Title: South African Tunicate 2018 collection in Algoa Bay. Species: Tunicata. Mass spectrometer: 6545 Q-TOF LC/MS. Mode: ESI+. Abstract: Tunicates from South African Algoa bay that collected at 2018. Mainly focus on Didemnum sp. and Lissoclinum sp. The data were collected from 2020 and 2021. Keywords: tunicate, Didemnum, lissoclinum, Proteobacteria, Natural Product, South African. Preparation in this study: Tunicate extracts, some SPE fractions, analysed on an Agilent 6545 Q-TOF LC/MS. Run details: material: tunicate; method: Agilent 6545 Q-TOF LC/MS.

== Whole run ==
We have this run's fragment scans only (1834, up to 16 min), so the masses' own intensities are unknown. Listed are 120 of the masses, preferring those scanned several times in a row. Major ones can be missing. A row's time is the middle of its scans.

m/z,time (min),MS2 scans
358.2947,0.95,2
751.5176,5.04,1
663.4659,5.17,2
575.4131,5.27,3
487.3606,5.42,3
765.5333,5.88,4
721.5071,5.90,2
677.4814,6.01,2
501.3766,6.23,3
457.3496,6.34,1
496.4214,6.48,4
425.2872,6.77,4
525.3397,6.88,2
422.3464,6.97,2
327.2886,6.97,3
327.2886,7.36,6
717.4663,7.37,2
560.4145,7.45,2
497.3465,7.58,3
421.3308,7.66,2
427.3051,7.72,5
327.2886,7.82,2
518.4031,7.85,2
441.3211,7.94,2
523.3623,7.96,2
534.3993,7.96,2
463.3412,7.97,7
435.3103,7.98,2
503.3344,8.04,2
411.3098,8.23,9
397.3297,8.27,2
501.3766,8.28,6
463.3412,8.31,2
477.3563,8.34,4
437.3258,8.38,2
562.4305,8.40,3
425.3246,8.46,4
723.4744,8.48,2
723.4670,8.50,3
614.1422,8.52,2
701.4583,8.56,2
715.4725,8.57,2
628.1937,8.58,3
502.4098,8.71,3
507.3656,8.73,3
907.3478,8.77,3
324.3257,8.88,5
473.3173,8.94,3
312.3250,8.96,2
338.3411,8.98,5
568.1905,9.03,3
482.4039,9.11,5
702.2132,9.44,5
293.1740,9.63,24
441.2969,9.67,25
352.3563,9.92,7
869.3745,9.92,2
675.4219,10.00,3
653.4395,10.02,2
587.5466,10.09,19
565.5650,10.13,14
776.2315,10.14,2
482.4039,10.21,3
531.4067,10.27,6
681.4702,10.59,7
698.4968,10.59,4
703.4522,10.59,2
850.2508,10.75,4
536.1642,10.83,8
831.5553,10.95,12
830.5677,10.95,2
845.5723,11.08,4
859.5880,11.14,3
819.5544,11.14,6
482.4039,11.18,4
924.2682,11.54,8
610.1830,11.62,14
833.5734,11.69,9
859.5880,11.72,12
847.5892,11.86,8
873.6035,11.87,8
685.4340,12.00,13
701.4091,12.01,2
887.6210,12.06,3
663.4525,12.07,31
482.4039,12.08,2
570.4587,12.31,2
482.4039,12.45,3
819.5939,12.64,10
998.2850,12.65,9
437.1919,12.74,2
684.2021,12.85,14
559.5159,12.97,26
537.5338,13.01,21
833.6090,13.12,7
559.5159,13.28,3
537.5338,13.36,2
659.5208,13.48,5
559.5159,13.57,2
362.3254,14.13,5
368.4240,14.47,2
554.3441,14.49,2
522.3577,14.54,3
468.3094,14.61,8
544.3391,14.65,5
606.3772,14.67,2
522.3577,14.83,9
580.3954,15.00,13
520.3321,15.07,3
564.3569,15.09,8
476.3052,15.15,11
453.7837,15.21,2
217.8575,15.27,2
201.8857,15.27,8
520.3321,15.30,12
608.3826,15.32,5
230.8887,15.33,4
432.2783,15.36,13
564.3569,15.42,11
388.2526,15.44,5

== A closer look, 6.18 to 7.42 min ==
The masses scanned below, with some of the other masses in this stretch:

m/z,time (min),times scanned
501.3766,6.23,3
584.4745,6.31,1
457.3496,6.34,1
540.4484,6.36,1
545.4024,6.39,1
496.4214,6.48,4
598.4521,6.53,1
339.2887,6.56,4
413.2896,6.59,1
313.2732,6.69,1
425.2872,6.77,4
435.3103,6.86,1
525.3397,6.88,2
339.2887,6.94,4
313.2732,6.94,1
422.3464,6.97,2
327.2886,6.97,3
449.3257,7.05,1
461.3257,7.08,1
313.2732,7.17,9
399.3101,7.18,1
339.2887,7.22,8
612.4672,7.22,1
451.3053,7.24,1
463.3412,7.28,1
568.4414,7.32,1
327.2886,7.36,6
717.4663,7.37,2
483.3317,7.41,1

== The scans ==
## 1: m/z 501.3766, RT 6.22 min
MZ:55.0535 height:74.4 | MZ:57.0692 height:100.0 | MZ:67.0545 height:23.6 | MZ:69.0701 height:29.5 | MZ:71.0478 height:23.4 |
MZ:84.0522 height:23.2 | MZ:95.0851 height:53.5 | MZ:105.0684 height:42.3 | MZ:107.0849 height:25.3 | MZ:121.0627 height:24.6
Fragments with one fitting formula: 107.0849 C8H11+, 95.0851 C7H11+, 69.0701 C5H9+, 67.0545 C5H7+, 57.0692 C4H9+, 55.0535 C4H7+. Formula: undetermined. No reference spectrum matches.

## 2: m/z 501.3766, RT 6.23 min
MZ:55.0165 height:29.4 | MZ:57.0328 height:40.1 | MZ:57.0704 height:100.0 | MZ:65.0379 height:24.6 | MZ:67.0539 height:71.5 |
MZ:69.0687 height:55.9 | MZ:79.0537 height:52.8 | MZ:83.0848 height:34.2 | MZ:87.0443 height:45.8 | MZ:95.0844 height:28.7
Ion formula probably C26H54NaO7+. This ion alone may not settle the call.
Peak assignments: 87.0443 C4H7O2+ | 83.0848 C6H11+ | 79.0537 C6H7+ | 67.0539 C5H7+ | 65.0379 C5H5+ | 57.0704 C4H9+ | 57.0328 C3H5O+

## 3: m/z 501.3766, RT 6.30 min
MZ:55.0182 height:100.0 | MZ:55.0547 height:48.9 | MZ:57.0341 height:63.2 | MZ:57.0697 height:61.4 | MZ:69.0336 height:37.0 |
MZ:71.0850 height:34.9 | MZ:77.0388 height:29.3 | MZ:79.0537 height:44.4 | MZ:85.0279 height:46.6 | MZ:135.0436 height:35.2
Fragments with one fitting formula: 85.0279 C4H5O2+, 79.0537 C6H7+, 77.0388 C6H5+, 71.0850 C5H11+, 69.0336 C4H5O+, 57.0697 C4H9+, 57.0341 C3H5O+, 55.0547 C4H7+, 55.0182 C3H3O+. Ranked ion formulas (unconfirmed): C26H54NaO7+, score 0.11. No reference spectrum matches.

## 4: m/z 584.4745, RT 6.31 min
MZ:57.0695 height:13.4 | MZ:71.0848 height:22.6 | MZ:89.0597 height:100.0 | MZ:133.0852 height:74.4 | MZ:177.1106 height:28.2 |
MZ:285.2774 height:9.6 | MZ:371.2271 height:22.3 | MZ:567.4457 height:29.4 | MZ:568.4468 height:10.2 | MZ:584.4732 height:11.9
[M+NH4]+ of C30H62O9; a weak lead is CCCCCCCCCCCCCCOCCOCCOCCOCCOCCOCCOCCOCCO or something close to it. Likely class: Organooxygen compounds.
Peak assignments: 584.4732 precursor | 567.4457 C30H63O9+ (NH3 lost) | 371.2271 C16H35O9+ | 285.2774 C18H37O2+ | 133.0852 C6H13O3+ | 89.0597 C4H9O2+ | 71.0848 C5H11+ | 57.0695 C4H9+
Possible structures for C30H62O9 [M+NH4]+ (probability): CCCCCCCCCCCCCCOCCOCCOCCOCCOCCOCCOCCOCCO, p=0.37 | none of these, p=0.63

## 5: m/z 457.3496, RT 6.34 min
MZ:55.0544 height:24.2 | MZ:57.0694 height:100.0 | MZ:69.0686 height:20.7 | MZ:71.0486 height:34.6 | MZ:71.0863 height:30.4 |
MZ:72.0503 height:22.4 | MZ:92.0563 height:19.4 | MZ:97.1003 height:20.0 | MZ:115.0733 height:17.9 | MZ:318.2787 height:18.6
Likely formula C24H50O6 ([M+Na]+, ion C24H50NaO6+). This ion alone may not settle the call.
Peak assignments: 97.1003 C7H13+ | 71.0863 C5H11+ | 71.0486 C4H7O+ | 57.0694 C4H9+ | 55.0544 C4H7+

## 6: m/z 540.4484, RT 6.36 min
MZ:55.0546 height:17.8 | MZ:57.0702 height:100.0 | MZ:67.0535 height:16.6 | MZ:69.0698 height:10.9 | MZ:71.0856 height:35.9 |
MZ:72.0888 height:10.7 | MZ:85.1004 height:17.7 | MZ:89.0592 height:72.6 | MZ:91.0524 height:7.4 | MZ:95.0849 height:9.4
[M+NH4]+ of C28H58O8; a weak lead is CCCCCCCCCCCCCCOCCOCCOCCOCCOCCOCCOCCO or something close to it. Likely class: Organooxygen compounds.
Peak assignments: 95.0849 C7H11+ | 85.1004 C6H13+ | 71.0856 C5H11+ | 69.0698 C5H9+ | 67.0535 C5H7+ | 57.0702 C4H9+ | 55.0546 C4H7+
Possible structures for C28H58O8 [M+NH4]+ (probability): CCCCCCCCCCCCCCOCCOCCOCCOCCOCCOCCOCCO, p=0.37 | none of these, p=0.63

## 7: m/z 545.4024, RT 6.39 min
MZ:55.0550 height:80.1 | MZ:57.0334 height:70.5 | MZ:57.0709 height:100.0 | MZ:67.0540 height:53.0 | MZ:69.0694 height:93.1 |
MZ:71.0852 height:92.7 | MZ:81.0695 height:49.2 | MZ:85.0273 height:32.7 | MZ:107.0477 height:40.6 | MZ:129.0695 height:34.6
Appears at about the same time as scan 6, and together they fit one molecule, C28H58O8, as [M+NH4]+ there and [M+Na]+ here. From this scan alone: Fragments with one fitting formula: 129.0695 C10H9+, 81.0695 C6H9+, 71.0852 C5H11+, 69.0694 C5H9+, 67.0540 C5H7+, 57.0334 C3H5O+, 55.0550 C4H7+. Formula: undetermined. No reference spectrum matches.

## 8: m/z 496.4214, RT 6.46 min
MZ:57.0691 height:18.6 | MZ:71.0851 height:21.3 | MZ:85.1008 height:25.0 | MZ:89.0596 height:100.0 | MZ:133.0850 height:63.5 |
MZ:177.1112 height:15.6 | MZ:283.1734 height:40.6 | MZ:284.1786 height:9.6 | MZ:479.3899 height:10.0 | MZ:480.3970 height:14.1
[M+NH4]+ of C26H54O7; a weak lead is 3,6,9,12,15,18-Hexaoxadotriacontan-1-ol, CCCCCCCCCCCCCCOCCOCCOCCOCCOCCOCCO or something close to it. Likely class: Organooxygen compounds.
Peak assignments: 283.1734 C12H27O7+ | 85.1008 C6H13+ | 71.0851 C5H11+ | 57.0691 C4H9+

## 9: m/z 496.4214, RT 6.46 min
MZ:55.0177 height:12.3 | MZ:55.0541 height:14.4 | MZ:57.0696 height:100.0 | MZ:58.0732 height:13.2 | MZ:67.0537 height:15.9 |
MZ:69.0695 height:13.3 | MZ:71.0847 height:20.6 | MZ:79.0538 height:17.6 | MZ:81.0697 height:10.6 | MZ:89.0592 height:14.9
Likely formula C26H54O7 ([M+NH4]+, ion C26H58NO7+). A better scan would help confirm this.
Peak assignments: 81.0697 C6H9+ | 79.0538 C6H7+ | 71.0847 C5H11+ | 69.0695 C5H9+ | 67.0537 C5H7+ | 57.0696 C4H9+ | 55.0541 C4H7+ | 55.0177 C3H3O+
Possible structures for C26H54O7 [M+NH4]+ (probability): 3,6,9,12,15,18-Hexaoxadotriacontan-1-ol, CCCCCCCCCCCCCCOCCOCCOCCOCCOCCOCCO, p=0.27 | CCCCCCCCCCOCCOCCOCCOCCOCCOCCOCCCC, p=0.05 | none of these, p=0.68

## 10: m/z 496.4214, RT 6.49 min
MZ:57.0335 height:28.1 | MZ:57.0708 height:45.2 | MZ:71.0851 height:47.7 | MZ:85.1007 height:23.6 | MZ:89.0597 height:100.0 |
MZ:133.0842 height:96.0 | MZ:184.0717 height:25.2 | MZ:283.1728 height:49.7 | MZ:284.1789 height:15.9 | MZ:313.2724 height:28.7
Likely formula C26H54O7 ([M+NH4]+, ion C26H58NO7+).

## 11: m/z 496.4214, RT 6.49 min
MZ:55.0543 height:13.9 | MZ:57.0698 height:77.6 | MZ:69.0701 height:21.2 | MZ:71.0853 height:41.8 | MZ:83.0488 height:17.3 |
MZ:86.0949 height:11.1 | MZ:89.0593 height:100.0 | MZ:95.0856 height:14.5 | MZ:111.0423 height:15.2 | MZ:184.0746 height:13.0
Likely formula C26H54O7 ([M+NH4]+, ion C26H58NO7+). A better scan would help confirm this.
Peak assignments: 95.0856 C7H11+ | 83.0488 C5H7O+ | 71.0853 C5H11+ | 69.0701 C5H9+ | 57.0698 C4H9+ | 55.0543 C4H7+
Possible structures for C26H54O7 [M+NH4]+ (probability): 3,6,9,12,15,18-Hexaoxadotriacontan-1-ol, CCCCCCCCCCCCCCOCCOCCOCCOCCOCCOCCO, p=0.27 | CCCCCCCCCCOCCOCCOCCOCCOCCOCCOCCCC, p=0.05 | none of these, p=0.68

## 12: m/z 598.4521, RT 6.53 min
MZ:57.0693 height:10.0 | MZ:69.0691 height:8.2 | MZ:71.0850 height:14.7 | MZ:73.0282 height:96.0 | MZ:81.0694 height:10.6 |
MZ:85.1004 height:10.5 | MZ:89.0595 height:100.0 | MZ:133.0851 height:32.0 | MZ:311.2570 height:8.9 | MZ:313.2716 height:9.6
Likely formula C30H60O10 ([M+NH4]+, ion C30H64NO10+).
Peak assignments: 311.2570 C19H35O3+ | 133.0851 C6H13O3+ | 89.0595 C4H9O2+ | 85.1004 C6H13+ | 81.0694 C6H9+ | 73.0282 C3H5O2+ | 71.0850 C5H11+ | 69.0691 C5H9+ | 57.0693 C4H9+
Possible structures for C30H60O10 [M+NH4]+ (probability): CCCCCCCCCCCCCC(=O)OCCOCCOCCOCCOCCOCCOCCOCCO, p=0.47 | none of these, p=0.53

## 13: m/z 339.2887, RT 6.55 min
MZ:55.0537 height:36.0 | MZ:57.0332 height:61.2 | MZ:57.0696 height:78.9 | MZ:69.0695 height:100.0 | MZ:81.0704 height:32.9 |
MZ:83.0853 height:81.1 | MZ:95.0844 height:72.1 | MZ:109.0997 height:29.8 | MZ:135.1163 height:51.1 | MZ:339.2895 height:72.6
Likely formula C21H40O4 ([M+H-H2O]+, ion C21H39O3+). Likely class: Glycerolipids.
Peak assignments: 339.2895 precursor | 135.1163 C10H15+ | 83.0853 C6H11+ | 81.0704 C6H9+ | 69.0695 C5H9+ | 57.0696 C4H9+ | 57.0332 C3H5O+ | 55.0537 C4H7+

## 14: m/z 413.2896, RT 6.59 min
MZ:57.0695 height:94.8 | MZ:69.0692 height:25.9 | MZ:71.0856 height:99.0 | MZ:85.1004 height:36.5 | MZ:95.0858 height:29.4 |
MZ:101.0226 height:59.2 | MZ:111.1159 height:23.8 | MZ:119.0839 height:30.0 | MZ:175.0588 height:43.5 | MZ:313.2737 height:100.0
Fragments with one fitting formula: 111.1159 C8H15+, 101.0226 C4H5O3+, 95.0858 C7H11+, 85.1004 C6H13+, 71.0856 C5H11+, 69.0692 C5H9+, 57.0695 C4H9+. Formula: undetermined. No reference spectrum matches.

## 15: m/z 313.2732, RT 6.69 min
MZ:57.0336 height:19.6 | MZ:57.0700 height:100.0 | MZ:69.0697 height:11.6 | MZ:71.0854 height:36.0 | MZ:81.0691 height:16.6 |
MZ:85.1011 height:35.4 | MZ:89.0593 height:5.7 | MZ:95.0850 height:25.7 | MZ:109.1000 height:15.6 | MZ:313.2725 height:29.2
Probably MG 16:0, C19H38O4, as [M+H-H2O]+.
Peak assignments: 313.2725 precursor | 95.0850 C7H11+ | 85.1011 C6H13+ | 81.0691 C6H9+ | 71.0854 C5H11+ | 69.0697 C5H9+ | 57.0700 C4H9+ | 57.0336 C3H5O+

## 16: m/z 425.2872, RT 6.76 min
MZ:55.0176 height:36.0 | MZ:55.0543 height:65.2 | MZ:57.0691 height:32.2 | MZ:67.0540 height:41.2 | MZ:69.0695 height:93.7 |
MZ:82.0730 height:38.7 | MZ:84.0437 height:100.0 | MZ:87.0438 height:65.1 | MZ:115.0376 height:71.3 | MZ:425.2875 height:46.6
Ion formula C22H42NaO6+; adduct and structure open. This ion alone may not settle the call.
Peak assignments: 425.2875 precursor | 87.0438 C4H7O2+ | 69.0695 C5H9+ | 67.0540 C5H7+ | 57.0691 C4H9+ | 55.0543 C4H7+ | 55.0176 C3H3O+

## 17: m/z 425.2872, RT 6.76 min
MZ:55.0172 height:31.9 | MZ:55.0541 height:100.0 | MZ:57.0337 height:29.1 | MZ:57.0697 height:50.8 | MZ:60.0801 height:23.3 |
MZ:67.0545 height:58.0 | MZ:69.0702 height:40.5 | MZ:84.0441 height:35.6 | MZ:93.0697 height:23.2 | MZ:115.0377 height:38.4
[M+Na]+ of C22H42O6, probably Triethylene glycol bis(2-ethylhexanoate), CCCCC(CC)C(=O)OCCOCCOCCOC(=O)C(CC)CCCC. This ion alone may not settle the call.
Peak assignments: 93.0697 C7H9+ | 69.0702 C5H9+ | 67.0545 C5H7+ | 57.0697 C4H9+ (piece *CCCC) | 57.0337 C3H5O+ | 55.0541 C4H7+ | 55.0172 C3H3O+

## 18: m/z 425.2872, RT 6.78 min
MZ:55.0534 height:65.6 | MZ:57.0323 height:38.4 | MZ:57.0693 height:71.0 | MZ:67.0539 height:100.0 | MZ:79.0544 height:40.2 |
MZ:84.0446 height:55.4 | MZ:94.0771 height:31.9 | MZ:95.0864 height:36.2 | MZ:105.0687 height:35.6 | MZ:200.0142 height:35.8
[M+Na]+ of C22H42O6, probably Triethylene glycol bis(2-ethylhexanoate), CCCCC(CC)C(=O)OCCOCCOCCOC(=O)C(CC)CCCC. This ion alone may not settle the call.
Peak assignments: 95.0864 C7H11+ | 79.0544 C6H7+ | 67.0539 C5H7+ | 57.0693 C4H9+ (piece *CCCC) | 55.0534 C4H7+

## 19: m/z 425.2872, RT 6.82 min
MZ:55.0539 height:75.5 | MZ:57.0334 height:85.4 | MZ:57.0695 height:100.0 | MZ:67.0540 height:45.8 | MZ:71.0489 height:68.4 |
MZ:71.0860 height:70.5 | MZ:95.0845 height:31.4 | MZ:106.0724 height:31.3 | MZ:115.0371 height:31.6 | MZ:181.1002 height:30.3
Ion formula probably C22H42NaO6+.
Peak assignments: 181.1002 C14H13+ | 115.0371 C3H8NaO3+ | 95.0845 C7H11+ | 71.0860 C5H11+ | 71.0489 C4H7O+ | 67.0540 C5H7+ | 57.0695 C4H9+ | 57.0334 C3H5O+ | 55.0539 C4H7+
Possible structures for C22H42O6 [M+Na]+ (probability): Span 40, CCCCCCCCCCCCCCCC(=O)OCC(O)C1OCC(O)C1O, p=0.20 | [1-(2,3-dihydroxypropoxy)-1-oxopropan-2-yl] hexadecanoate, CCCCCCCCCCCCCCCC(=O)OC(C)C(=O)OCC(O)CO, p=0.03 | none of these, p=0.77

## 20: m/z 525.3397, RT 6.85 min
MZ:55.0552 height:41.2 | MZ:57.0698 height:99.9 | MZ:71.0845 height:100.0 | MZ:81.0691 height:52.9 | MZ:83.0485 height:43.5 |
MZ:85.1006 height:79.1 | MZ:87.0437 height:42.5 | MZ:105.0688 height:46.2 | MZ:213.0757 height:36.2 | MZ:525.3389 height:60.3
Fragments with one fitting formula: 87.0437 C4H7O2+, 85.1006 C6H13+, 81.0691 C6H9+, 57.0698 C4H9+. Formula: undetermined. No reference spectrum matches.

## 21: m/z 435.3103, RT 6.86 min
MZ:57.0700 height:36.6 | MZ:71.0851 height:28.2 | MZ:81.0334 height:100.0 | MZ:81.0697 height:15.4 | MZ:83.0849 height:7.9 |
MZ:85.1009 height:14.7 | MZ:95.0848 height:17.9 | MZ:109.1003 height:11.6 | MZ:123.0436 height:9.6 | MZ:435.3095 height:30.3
Ion formula C26H43O5+; adduct and structure open.
Peak assignments: 435.3095 precursor | 123.0436 C7H7O2+ | 109.1003 C8H13+ | 95.0848 C7H11+ | 85.1009 C6H13+ | 83.0849 C6H11+ | 81.0697 C6H9+ | 81.0334 C5H5O+ | 71.0851 C5H11+ | 57.0700 C4H9+

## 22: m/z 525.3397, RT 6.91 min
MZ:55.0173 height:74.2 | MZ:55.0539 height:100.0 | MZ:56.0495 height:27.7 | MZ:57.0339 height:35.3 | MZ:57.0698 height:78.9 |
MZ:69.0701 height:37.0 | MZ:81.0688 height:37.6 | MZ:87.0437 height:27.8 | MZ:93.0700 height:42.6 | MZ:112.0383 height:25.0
Fragments with one fitting formula: 93.0700 C7H9+, 87.0437 C4H7O2+, 69.0701 C5H9+, 57.0698 C4H9+, 57.0339 C3H5O+, 56.0495 C3H6N+, 55.0539 C4H7+, 55.0173 C3H3O+. Formula: undetermined. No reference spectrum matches.

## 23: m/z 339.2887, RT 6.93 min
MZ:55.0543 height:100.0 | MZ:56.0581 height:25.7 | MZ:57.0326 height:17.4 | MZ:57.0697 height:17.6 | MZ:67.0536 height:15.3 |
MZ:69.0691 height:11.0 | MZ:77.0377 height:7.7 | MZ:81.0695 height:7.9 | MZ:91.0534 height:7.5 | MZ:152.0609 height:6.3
Likely formula C21H38O3 ([M+H]+, ion C21H39O3+).
Peak assignments: 91.0534 C7H7+ | 81.0695 C6H9+ | 77.0377 C6H5+ | 69.0691 C5H9+ | 67.0536 C5H7+ | 57.0697 C4H9+ | 57.0326 C3H5O+ | 55.0543 C4H7+
Possible structures for C21H38O3 [M+H]+ (probability): Glycidyl oleate, CCCCCCCCC=CCCCCCCCC(=O)OCC1CO1, p=0.37 | none of these, p=0.63

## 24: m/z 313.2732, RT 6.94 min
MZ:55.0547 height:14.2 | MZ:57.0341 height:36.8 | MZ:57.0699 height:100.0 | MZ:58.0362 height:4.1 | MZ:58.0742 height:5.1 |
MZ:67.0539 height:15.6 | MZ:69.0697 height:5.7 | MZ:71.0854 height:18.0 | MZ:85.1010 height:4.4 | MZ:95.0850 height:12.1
Probably MG 16:0, C19H38O4, as [M+H-H2O]+.
Peak assignments: 95.0850 C7H11+ | 85.1010 C6H13+ | 71.0854 C5H11+ | 69.0697 C5H9+ | 67.0539 C5H7+ | 57.0699 C4H9+ | 57.0341 C3H5O+ | 55.0547 C4H7+

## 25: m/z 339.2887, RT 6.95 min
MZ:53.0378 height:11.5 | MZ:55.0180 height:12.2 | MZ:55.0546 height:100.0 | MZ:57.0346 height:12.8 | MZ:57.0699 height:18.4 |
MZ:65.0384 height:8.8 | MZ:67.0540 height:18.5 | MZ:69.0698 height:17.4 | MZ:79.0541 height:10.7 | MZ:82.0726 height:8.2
Likely formula C21H38O3 ([M+H]+, ion C21H39O3+).
Peak assignments: 79.0541 C6H7+ | 69.0698 C5H9+ | 67.0540 C5H7+ | 65.0384 C5H5+ | 57.0699 C4H9+ | 55.0546 C4H7+ | 55.0180 C3H3O+ | 53.0378 C4H5+
Possible structures for C21H38O3 [M+H]+ (probability): Glycidyl oleate, CCCCCCCCC=CCCCCCCCC(=O)OCC1CO1, p=0.36 | none of these, p=0.64

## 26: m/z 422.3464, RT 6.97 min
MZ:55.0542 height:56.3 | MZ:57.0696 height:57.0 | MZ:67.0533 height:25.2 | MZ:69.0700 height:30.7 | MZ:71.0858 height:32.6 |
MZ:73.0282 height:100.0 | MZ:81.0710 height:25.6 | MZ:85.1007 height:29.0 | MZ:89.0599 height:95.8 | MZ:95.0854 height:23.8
Fragments with one fitting formula: 95.0854 C7H11+, 89.0599 C4H9O2+, 85.1007 C6H13+, 73.0282 C3H5O2+, 71.0858 C5H11+, 69.0700 C5H9+, 67.0533 C5H7+, 57.0696 C4H9+, 55.0542 C4H7+. Possible markers: 89.0599 (polyethylene glycol unit). Ranked ion formulas (unconfirmed): C22H48NO6+, score 0.50. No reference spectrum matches.

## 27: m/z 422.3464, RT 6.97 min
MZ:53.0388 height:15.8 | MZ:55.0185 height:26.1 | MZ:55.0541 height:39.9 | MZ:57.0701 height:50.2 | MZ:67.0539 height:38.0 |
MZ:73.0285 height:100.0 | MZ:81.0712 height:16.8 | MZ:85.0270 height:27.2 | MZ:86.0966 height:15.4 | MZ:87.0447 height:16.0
Fragments with one fitting formula: 87.0447 C4H7O2+, 86.0966 C5H12N+, 73.0285 C3H5O2+, 67.0539 C5H7+, 57.0701 C4H9+, 55.0541 C4H7+, 55.0185 C3H3O+, 53.0388 C4H5+. Possible markers: 86.0966 (leucine or isoleucine immonium). Ranked ion formulas (unconfirmed): C22H48NO6+, score 0.23. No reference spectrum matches.

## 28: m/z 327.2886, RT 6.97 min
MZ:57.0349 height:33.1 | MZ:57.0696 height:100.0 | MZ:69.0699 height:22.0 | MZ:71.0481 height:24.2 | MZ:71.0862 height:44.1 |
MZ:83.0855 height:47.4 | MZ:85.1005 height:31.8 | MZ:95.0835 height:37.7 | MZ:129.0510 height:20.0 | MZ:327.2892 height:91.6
Ion formula C20H39O3+; adduct and structure open.

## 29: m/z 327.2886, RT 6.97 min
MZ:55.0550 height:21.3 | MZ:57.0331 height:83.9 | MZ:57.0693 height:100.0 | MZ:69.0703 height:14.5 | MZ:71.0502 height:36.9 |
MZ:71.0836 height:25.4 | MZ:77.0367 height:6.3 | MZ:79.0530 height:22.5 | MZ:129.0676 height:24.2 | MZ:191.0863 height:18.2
Ion formula probably C20H39O3+.
Peak assignments: 69.0703 C5H9+ | 57.0693 C4H9+ | 57.0331 C3H5O+ | 55.0550 C4H7+

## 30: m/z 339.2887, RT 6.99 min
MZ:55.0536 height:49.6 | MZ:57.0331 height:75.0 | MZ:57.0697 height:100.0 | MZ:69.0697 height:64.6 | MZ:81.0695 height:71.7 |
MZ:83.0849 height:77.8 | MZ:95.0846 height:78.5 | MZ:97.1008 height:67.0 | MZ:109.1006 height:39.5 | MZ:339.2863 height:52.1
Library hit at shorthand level: MG 18:1 | C21H40O4 | [M+H-H2O]+. The chain is known only by its carbons and double bonds.
Peak assignments: 339.2863 precursor | 109.1006 C8H13+ | 97.1008 C7H13+ | 95.0846 C7H11+ | 83.0849 C6H11+ | 81.0695 C6H9+ | 69.0697 C5H9+ | 57.0697 C4H9+ | 57.0331 C3H5O+ | 55.0536 C4H7+

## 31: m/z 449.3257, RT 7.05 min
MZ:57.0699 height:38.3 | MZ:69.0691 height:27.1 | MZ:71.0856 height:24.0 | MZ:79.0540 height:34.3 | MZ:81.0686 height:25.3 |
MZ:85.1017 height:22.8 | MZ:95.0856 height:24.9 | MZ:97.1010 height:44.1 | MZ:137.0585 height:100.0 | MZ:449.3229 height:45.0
Fragments with one fitting formula: 97.1010 C7H13+, 95.0856 C7H11+, 85.1017 C6H13+, 79.0540 C6H7+, 71.0856 C5H11+, 69.0691 C5H9+, 57.0699 C4H9+. Formula: undetermined. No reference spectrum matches.

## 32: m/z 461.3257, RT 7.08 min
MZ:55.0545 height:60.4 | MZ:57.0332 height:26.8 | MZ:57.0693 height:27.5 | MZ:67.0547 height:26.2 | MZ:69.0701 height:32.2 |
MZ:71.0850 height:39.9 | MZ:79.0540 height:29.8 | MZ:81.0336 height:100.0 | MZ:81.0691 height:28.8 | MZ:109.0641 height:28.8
Ion formula probably C28H45O5+.
Peak assignments: 109.0641 C7H9O+ | 81.0691 C6H9+ | 81.0336 C5H5O+ | 79.0540 C6H7+ | 71.0850 C5H11+ | 69.0701 C5H9+ | 67.0547 C5H7+ | 57.0693 C4H9+ | 57.0332 C3H5O+ | 55.0545 C4H7+

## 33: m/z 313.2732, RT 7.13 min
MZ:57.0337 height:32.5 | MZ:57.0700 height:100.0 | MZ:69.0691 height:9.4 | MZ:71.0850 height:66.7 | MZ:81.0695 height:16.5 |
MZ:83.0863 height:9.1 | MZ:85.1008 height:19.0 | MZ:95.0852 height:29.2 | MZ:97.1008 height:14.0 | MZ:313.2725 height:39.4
A weak lead: MG 16:0, C19H38O4, [M+H-H2O]+.
Peak assignments: 313.2725 precursor | 97.1008 C7H13+ | 95.0852 C7H11+ | 85.1008 C6H13+ | 83.0863 C6H11+ | 81.0695 C6H9+ | 71.0850 C5H11+ | 69.0691 C5H9+ | 57.0700 C4H9+ | 57.0337 C3H5O+

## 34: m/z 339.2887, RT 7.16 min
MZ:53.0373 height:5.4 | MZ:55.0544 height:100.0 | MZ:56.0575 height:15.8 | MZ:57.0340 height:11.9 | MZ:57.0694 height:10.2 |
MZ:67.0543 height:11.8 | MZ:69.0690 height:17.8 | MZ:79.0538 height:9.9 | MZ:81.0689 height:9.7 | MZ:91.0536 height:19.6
Likely formula C21H38O3 ([M+H]+, ion C21H39O3+).
Peak assignments: 91.0536 C7H7+ | 81.0689 C6H9+ | 79.0538 C6H7+ | 69.0690 C5H9+ | 67.0543 C5H7+ | 57.0694 C4H9+ | 57.0340 C3H5O+ | 55.0544 C4H7+
Possible structures for C21H38O3 [M+H]+ (probability): Glycidyl oleate, CCCCCCCCC=CCCCCCCCC(=O)OCC1CO1, p=0.37 | none of these, p=0.63

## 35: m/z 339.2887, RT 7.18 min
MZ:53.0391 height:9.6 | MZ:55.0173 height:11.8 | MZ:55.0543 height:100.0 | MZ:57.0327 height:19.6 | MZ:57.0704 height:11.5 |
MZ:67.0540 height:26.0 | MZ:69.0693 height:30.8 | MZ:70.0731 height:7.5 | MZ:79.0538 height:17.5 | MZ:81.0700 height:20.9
Likely formula C21H38O3 ([M+H]+, ion C21H39O3+).
Peak assignments: 81.0700 C6H9+ | 79.0538 C6H7+ | 69.0693 C5H9+ | 67.0540 C5H7+ | 57.0704 C4H9+ | 57.0327 C3H5O+ | 55.0543 C4H7+ | 55.0173 C3H3O+ | 53.0391 C4H5+
Possible structures for C21H38O3 [M+H]+ (probability): Glycidyl oleate, CCCCCCCCC=CCCCCCCCC(=O)OCC1CO1, p=0.37 | none of these, p=0.63

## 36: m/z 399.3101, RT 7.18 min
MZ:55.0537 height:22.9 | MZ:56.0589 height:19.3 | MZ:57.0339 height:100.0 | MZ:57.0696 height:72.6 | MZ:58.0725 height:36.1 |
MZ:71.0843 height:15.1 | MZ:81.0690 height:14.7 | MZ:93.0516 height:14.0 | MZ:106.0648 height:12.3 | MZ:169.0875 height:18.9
Ion formula probably C23H43O5+.
Peak assignments: 81.0690 C6H9+ | 57.0696 C4H9+ | 57.0339 C3H5O+ | 55.0537 C4H7+

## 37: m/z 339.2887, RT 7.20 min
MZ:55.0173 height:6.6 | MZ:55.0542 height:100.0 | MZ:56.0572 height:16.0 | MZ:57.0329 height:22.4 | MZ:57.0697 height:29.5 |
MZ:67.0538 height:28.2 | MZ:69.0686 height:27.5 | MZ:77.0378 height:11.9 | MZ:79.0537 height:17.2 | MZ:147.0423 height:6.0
Likely formula C21H38O3 ([M+H]+, ion C21H39O3+).
Peak assignments: 79.0537 C6H7+ | 77.0378 C6H5+ | 67.0538 C5H7+ | 57.0697 C4H9+ | 57.0329 C3H5O+ | 55.0542 C4H7+ | 55.0173 C3H3O+
Possible structures for C21H38O3 [M+H]+ (probability): Glycidyl oleate, CCCCCCCCC=CCCCCCCCC(=O)OCC1CO1, p=0.37 | none of these, p=0.63

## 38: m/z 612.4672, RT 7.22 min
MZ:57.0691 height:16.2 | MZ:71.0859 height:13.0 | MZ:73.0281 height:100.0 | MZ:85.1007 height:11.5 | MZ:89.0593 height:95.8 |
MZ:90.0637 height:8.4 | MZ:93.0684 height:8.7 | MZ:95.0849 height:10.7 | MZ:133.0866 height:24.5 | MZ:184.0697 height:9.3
Fragments with one fitting formula: 133.0866 C6H13O3+, 95.0849 C7H11+, 89.0593 C4H9O2+, 85.1007 C6H13+, 73.0281 C3H5O2+, 71.0859 C5H11+, 57.0691 C4H9+. Possible markers: 133.0866 (polyethylene glycol unit), 89.0593 (polyethylene glycol unit). Formula: undetermined. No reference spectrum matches.

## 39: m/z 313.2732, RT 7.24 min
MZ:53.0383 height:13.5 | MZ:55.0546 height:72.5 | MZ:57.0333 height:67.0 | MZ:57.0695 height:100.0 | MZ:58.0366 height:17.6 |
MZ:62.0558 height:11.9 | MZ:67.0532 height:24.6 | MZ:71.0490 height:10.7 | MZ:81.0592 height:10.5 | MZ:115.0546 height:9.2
Likely formula C19H36O3 ([M+H]+, ion C19H37O3+).
Peak assignments: 71.0490 C4H7O+ | 67.0532 C5H7+ | 57.0695 C4H9+ | 57.0333 C3H5O+ | 55.0546 C4H7+ | 53.0383 C4H5+

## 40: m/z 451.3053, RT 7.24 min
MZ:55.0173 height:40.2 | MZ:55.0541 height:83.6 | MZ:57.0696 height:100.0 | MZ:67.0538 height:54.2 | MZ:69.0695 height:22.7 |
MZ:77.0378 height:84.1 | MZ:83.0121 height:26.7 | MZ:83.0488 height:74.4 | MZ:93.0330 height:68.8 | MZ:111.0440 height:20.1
Ion formula probably C26H43O6+.
Peak assignments: 111.0440 C6H7O2+ | 93.0330 C6H5O+ | 83.0488 C5H7O+ | 83.0121 C4H3O2+ | 77.0378 C6H5+ | 69.0695 C5H9+ | 67.0538 C5H7+ | 57.0696 C4H9+ | 55.0541 C4H7+ | 55.0173 C3H3O+

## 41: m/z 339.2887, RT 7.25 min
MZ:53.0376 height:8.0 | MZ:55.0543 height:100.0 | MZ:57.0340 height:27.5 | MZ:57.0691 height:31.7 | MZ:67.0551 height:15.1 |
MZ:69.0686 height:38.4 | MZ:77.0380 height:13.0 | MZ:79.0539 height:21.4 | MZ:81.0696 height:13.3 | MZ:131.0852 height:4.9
Likely formula C21H38O3 ([M+H]+, ion C21H39O3+).
Peak assignments: 131.0852 C10H11+ | 81.0696 C6H9+ | 79.0539 C6H7+ | 77.0380 C6H5+ | 67.0551 C5H7+ | 57.0691 C4H9+ | 57.0340 C3H5O+ | 55.0543 C4H7+ | 53.0376 C4H5+
Possible structures for C21H38O3 [M+H]+ (probability): Glycidyl oleate, CCCCCCCCC=CCCCCCCCC(=O)OCC1CO1, p=0.37 | none of these, p=0.63

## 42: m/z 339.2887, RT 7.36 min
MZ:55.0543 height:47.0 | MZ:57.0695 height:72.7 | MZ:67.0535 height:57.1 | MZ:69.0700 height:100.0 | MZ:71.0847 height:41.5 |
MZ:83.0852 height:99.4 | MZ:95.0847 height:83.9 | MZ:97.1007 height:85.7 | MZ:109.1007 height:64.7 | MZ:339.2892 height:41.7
Ion formula C21H39O3+; adduct and structure open. Likely class: Glycerolipids.
Peak assignments: 339.2892 precursor | 109.1007 C8H13+ | 97.1007 C7H13+ | 95.0847 C7H11+ | 83.0852 C6H11+ | 71.0847 C5H11+ | 69.0700 C5H9+ | 67.0535 C5H7+ | 57.0695 C4H9+ | 55.0543 C4H7+

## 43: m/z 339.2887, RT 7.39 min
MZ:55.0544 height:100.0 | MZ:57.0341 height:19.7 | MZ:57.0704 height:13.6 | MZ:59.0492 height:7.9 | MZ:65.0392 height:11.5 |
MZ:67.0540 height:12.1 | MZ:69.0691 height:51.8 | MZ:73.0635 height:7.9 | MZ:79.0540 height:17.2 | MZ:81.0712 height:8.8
Likely formula C21H38O3 ([M+H]+, ion C21H39O3+).
Peak assignments: 79.0540 C6H7+ | 69.0691 C5H9+ | 67.0540 C5H7+ | 65.0392 C5H5+ | 59.0492 C3H7O+ | 57.0704 C4H9+ | 57.0341 C3H5O+ | 55.0544 C4H7+
Possible structures for C21H38O3 [M+H]+ (probability): Glycidyl oleate, CCCCCCCCC=CCCCCCCCC(=O)OCC1CO1, p=0.36 | none of these, p=0.64

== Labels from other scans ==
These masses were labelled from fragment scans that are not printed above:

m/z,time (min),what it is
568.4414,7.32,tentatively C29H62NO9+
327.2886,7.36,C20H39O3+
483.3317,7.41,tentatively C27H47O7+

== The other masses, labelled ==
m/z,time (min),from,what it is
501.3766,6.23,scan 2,tentatively C26H54NaO7+
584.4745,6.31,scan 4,"tentatively CCCCCCCCCCCCCCOCCOCCOCCOCCOCCOCCOCCOCCO or an isomer, C30H62O9 [M+NH4]+, usually a lab contaminant"
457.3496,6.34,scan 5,probably C24H50O6 [M+Na]+
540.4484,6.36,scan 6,"tentatively CCCCCCCCCCCCCCOCCOCCOCCOCCOCCOCCOCCO or an isomer, C28H58O8 [M+NH4]+, usually a lab contaminant"
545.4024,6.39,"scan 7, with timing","probably [M+Na]+ of the molecule that gives 540.4484 (tentatively CCCCCCCCCCCCCCOCCOCCOCCOCCOCCOCCOCCO or an isomer), usually a lab contaminant"
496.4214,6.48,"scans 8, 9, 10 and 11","tentatively 3,6,9,12,15,18-Hexaoxadotriacontan-1-ol or an isomer, C26H54O7 [M+NH4]+, usually a lab contaminant"
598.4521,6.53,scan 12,probably C30H60O10 [M+NH4]+
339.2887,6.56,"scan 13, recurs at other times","probably C21H40O4 [M+H-H2O]+ (perhaps background, or a peak's tail)"
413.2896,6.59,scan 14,unlabelled
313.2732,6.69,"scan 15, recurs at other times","likely MG 16:0, C19H38O4 [M+H-H2O]+ (perhaps background, or a peak's tail)"
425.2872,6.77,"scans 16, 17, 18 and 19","likely Triethylene glycol bis(2-ethylhexanoate), C22H42O6 [M+Na]+, usually a lab contaminant"
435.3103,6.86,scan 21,C26H43O5+
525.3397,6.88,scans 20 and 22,unlabelled
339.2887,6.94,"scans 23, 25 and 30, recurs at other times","putatively MG 18:1, C21H40O4 [M+H-H2O]+ (perhaps background, or a peak's tail)"
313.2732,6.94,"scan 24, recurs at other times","likely MG 16:0, C19H38O4 [M+H-H2O]+ (perhaps background, or a peak's tail)"
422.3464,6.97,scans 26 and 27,unlabelled
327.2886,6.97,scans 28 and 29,probably C20H39O3+
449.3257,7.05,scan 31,unlabelled
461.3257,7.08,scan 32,tentatively C28H45O5+
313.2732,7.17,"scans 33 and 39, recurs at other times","tentatively MG 16:0, C19H38O4 [M+H-H2O]+ (perhaps background, or a peak's tail)"
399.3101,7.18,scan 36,tentatively C23H43O5+
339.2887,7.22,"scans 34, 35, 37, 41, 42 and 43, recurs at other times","probably C21H38O3 [M+H]+ (perhaps background, or a peak's tail)"
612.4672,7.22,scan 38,unlabelled
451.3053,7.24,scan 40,tentatively C26H43O6+
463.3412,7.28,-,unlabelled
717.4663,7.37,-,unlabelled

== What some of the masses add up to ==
- At 6.36 min, 2 masses probably come from one molecule, tentatively CCCCCCCCCCCCCCOCCOCCOCCOCCOCCOCCOCCO or an isomer (C28H58O8), usually a lab contaminant: 540.4484 [M+NH4]+ and 545.4024 [M+Na]+.